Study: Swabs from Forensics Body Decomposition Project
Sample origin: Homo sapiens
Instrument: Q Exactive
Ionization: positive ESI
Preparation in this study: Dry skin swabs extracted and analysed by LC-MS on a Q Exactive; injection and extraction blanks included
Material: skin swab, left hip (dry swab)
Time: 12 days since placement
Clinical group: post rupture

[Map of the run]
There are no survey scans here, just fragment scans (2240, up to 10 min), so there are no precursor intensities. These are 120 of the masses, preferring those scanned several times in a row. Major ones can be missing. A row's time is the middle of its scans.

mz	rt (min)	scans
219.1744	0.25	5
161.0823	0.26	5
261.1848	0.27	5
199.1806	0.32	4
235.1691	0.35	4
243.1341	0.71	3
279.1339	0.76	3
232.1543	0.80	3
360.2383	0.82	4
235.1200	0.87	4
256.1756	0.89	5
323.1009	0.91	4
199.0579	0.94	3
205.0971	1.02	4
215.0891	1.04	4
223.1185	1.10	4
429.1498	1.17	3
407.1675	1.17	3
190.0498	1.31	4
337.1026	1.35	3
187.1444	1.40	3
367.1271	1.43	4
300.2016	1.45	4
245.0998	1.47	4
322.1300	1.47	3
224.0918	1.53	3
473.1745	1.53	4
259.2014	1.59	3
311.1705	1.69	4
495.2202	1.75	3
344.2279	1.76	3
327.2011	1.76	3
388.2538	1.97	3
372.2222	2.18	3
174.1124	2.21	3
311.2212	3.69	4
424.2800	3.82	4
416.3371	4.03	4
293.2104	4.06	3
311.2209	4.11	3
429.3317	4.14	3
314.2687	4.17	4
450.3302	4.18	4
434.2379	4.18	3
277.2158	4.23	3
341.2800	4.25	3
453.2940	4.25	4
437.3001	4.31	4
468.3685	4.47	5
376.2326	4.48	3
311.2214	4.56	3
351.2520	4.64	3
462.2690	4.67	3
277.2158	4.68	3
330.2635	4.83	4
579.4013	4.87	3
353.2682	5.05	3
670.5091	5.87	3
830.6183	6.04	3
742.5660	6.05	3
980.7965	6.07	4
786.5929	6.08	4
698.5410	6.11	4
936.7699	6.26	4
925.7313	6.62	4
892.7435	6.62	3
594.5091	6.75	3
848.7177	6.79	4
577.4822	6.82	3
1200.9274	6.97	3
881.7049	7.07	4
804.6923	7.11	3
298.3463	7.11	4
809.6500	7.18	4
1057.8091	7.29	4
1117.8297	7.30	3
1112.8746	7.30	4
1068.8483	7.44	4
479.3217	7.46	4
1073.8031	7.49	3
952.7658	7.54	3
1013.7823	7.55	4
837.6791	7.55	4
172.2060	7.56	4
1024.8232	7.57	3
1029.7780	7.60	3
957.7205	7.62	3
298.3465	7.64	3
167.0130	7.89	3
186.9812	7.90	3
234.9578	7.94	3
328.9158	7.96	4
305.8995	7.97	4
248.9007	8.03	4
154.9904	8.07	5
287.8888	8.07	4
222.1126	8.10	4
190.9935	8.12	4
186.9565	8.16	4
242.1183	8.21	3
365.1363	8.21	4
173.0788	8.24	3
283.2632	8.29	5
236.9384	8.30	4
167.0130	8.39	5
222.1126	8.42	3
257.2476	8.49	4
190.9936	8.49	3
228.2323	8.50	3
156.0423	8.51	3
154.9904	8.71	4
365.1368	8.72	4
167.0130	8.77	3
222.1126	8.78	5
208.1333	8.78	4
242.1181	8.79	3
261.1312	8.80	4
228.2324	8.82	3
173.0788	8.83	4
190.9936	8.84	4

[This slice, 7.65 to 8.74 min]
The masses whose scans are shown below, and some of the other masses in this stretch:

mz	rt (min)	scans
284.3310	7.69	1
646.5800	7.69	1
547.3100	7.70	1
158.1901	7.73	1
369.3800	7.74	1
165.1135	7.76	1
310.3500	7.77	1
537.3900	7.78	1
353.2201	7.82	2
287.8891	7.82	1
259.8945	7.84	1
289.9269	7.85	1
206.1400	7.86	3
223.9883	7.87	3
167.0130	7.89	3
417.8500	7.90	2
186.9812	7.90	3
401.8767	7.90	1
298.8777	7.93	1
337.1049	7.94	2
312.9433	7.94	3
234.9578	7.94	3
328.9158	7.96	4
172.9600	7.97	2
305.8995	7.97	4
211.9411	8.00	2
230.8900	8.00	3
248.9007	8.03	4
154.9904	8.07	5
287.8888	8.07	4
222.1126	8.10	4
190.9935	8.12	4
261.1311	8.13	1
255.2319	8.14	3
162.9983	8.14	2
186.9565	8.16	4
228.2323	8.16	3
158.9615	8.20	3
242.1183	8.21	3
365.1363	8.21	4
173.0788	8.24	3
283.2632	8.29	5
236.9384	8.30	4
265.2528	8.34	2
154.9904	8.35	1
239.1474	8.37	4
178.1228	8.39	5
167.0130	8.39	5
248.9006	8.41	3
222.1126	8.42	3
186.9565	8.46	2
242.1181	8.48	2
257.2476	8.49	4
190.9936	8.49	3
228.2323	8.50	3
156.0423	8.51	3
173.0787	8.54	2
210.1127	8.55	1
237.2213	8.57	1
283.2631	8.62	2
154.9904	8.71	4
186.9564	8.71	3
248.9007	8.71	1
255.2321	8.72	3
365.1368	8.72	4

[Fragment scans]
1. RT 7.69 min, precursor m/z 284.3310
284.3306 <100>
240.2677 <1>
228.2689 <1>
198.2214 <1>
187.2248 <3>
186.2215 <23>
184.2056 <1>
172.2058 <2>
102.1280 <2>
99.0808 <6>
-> Best ion formula, uncertain: C19H42N+. Confidence 0.77.
Fragment ions: 102.1280 = C6H16N+; 172.2058 = C11H26N+; 186.2215 = C12H28N+ loss of C7H14; 198.2214 = C13H28N+ loss of C6H14; 284.3306 = C19H42N+ precursor

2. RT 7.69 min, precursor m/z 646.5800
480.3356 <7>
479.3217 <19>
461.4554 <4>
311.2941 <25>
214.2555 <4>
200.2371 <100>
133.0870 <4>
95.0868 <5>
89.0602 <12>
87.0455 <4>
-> Likely inorganic or metal-containing ion. This scan alone may not settle the call. Confidence 0.51.

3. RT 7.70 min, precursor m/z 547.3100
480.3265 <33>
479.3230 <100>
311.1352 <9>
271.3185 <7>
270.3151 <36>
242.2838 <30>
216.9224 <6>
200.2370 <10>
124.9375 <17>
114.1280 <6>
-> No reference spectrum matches. No formula scored well. Small ions: 114.1280 C7H16N+.

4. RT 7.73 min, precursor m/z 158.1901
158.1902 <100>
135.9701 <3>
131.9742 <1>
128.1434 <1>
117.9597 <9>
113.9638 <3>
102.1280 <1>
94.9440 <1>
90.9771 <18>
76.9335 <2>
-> Best ion formula, uncertain: C10H24N+.

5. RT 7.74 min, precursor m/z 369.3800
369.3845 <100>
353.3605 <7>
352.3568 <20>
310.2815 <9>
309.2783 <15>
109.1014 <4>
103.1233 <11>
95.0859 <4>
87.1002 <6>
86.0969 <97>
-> C23H49N2O+; most likely C23H48N2O as [M+H]+. No structure assigned. Confidence 0.73.
Fragment ions: 86.0969 = C5H12N+; 95.0859 = C7H11+; 103.1233 = C5H15N2+; 109.1014 = C8H13+; 352.3568 = C23H46NO+ loss of NH3; 369.3845 = C23H49N2O+ precursor

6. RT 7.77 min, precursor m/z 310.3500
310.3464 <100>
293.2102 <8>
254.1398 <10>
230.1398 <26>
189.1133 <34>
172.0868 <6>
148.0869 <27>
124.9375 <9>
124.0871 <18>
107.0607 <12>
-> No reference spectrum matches. No formula scored well. Small ions: 107.0607 C6H7N2+.

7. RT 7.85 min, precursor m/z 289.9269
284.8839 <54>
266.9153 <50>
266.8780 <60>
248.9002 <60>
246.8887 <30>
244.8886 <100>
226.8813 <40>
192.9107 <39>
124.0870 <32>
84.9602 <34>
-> Likely inorganic or metal-containing ion. Confidence 0.80.

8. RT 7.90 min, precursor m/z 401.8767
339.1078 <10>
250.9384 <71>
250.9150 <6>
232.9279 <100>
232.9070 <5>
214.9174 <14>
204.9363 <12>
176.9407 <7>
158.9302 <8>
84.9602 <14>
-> Likely inorganic or metal-containing ion. Confidence 0.80.

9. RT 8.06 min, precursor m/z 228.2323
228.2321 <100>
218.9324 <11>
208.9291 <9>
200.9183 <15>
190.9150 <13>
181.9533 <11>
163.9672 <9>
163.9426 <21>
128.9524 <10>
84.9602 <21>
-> Best ion formula, uncertain: C14H30NO+. This scan alone may not settle the call.

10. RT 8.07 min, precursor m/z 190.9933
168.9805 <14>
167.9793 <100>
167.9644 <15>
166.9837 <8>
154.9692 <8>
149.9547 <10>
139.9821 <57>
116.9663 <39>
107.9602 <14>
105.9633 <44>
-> Likely inorganic or metal-containing ion. Confidence 0.80.

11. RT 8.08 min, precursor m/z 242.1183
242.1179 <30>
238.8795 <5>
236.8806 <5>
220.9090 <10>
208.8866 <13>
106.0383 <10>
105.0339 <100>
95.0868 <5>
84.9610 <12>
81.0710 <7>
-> Best ion formula, uncertain: C15H16NO2+. Confidence 0.85.
Fragment ions: 81.0710 = C6H9+; 105.0339 = C7H5O+; 242.1179 = C15H16NO2+ precursor

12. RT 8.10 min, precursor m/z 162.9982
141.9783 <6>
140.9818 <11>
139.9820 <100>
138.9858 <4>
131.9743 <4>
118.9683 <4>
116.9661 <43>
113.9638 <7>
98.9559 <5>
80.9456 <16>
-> Likely inorganic or metal-containing ion. Confidence 0.80.

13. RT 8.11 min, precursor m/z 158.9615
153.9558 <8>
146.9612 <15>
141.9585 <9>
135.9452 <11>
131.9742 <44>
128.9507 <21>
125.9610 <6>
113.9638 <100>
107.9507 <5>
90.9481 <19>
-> Likely salt cluster ion. Confidence 0.80.

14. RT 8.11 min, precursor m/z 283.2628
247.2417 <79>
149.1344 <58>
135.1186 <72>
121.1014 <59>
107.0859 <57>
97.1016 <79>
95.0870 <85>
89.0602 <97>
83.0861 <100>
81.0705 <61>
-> Ion formula C18H35O2+; adduct and structure open.

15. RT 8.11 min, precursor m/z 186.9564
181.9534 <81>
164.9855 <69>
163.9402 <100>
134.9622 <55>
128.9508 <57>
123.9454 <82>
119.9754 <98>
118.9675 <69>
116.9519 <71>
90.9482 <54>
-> Likely inorganic or metal-containing ion. Confidence 0.80.

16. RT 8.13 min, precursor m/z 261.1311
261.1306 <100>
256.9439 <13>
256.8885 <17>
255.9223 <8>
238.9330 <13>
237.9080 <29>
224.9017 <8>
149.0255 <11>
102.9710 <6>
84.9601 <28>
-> Best ion formula, uncertain: C10H22NaO6+. Another ion of the same compound would help confirm this.

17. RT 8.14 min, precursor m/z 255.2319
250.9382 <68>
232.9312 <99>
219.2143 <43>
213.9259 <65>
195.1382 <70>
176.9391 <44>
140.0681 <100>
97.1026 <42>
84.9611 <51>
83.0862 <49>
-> Ion formula C16H31O2+; adduct and structure open. This scan alone may not settle the call. Much of the strong signal is not assigned to this ion.

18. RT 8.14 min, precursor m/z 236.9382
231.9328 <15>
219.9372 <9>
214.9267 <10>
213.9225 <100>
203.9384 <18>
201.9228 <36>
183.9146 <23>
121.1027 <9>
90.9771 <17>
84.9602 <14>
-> Likely inorganic or metal-containing ion. Confidence 0.80.

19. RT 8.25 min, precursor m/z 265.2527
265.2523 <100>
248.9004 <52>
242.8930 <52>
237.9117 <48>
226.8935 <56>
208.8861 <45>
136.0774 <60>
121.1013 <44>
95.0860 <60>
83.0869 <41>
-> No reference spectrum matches. No formula scored well. Small ions: 121.1013 C9H13+, 95.0860 C7H11+.

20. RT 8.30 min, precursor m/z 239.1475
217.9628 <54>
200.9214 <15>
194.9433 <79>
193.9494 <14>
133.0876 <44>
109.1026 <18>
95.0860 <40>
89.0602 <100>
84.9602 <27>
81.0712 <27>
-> [M+H]+ of C10H22O6; probably pentaethylene glycol, OCCOCCOCCOCCOCCO or a near isomer. Much of the strong signal is not assigned to this ion.

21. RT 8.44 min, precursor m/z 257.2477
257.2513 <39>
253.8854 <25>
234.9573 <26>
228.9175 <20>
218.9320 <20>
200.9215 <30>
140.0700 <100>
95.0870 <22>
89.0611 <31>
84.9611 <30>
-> Best ion formula, uncertain: C16H33O2+. Much of the strong signal is not assigned to this ion.

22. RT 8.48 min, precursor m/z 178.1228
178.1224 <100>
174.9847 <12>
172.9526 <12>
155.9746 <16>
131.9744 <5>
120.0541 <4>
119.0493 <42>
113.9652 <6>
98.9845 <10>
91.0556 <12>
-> Best ion formula, uncertain: C11H16NO+.

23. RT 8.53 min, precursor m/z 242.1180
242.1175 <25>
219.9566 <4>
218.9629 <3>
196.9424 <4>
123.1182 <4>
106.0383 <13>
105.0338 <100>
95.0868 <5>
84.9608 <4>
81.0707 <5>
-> Best ion formula, uncertain: C15H16NO2+. This scan alone may not settle the call. Confidence 0.78.
Fragment ions: 81.0707 = C6H9+; 105.0338 = C7H5O+; 242.1175 = C15H16NO2+ precursor

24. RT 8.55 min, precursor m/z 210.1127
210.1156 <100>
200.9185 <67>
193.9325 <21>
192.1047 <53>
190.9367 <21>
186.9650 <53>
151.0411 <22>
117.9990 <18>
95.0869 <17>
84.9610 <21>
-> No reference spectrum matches. No formula scored well.

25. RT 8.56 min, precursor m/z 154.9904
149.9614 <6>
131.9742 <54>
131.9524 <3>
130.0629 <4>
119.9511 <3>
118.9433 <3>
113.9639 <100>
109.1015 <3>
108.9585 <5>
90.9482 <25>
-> Likely inorganic or metal-containing ion. Confidence 0.80.

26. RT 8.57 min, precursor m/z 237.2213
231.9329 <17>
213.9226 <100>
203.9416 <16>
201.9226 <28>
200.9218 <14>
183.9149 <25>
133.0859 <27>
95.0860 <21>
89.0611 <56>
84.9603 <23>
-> Best ion formula, uncertain: C16H29O+. Another ion of the same compound would help confirm this. Much of the strong signal is not assigned to this ion.

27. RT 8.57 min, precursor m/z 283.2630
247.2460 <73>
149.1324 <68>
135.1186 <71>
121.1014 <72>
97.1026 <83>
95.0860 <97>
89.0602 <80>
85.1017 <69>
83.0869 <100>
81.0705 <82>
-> Ion formula C18H35O2+; adduct and structure open.

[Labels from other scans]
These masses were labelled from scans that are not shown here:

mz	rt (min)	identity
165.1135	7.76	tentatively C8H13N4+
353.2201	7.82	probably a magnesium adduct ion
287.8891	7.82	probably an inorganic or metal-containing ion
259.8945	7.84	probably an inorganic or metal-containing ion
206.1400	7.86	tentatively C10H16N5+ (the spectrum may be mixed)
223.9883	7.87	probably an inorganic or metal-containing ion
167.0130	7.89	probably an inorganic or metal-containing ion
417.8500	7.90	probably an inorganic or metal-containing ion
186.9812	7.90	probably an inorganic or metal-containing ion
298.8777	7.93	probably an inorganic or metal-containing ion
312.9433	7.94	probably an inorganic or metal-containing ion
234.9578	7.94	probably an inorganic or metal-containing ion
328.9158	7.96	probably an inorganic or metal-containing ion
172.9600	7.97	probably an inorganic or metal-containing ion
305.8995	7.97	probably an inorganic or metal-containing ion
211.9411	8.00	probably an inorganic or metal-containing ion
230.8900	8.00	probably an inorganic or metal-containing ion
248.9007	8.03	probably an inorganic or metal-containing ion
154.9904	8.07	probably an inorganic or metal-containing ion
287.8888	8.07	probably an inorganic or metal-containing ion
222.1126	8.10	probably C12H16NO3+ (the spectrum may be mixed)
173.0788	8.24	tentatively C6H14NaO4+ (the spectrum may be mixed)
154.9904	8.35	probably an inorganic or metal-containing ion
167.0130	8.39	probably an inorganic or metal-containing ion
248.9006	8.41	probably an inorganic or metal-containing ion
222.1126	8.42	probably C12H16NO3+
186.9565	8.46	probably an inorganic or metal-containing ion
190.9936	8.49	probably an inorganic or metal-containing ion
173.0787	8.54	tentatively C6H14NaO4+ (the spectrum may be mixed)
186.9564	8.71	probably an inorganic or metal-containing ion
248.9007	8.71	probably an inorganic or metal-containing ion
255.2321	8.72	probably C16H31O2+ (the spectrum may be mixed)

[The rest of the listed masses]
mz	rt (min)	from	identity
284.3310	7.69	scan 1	tentatively C19H42N+
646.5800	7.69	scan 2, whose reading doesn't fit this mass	no label
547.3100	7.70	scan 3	no label
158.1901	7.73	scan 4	tentatively C10H24N+
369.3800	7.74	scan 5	probably C23H48N2O [M+H]+
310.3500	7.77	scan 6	no label
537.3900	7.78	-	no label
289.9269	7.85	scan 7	probably an inorganic or metal-containing ion
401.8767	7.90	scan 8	probably an inorganic or metal-containing ion
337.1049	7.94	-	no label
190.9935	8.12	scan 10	probably an inorganic or metal-containing ion
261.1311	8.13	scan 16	tentatively C10H22NaO6+
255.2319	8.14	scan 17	probably C16H31O2+ (the spectrum may be mixed)
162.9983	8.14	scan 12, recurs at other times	probably an inorganic or metal-containing ion (perhaps background, or a peak's tail)
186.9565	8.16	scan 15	probably an inorganic or metal-containing ion
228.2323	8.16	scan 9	tentatively C14H30NO+
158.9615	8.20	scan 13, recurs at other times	probably a salt cluster ion (perhaps background, or a peak's tail)
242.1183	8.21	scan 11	tentatively C15H16NO2+
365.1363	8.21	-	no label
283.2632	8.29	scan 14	probably C18H35O2+
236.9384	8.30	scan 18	probably an inorganic or metal-containing ion
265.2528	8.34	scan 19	no label
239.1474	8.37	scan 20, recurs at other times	likely pentaethylene glycol or an isomer, C10H22O6 [M+H]+ (the spectrum may be mixed), usually a lab contaminant (perhaps background, or a peak's tail)
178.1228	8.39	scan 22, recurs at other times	tentatively C11H16NO+ (perhaps background, or a peak's tail)
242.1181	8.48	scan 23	tentatively C15H16NO2+
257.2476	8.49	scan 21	tentatively C16H33O2+ (the spectrum may be mixed)
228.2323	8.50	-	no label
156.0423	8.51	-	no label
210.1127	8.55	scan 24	no label
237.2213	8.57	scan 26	tentatively C16H29O+ (the spectrum may be mixed)
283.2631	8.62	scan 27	probably C18H35O2+
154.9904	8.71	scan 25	probably an inorganic or metal-containing ion
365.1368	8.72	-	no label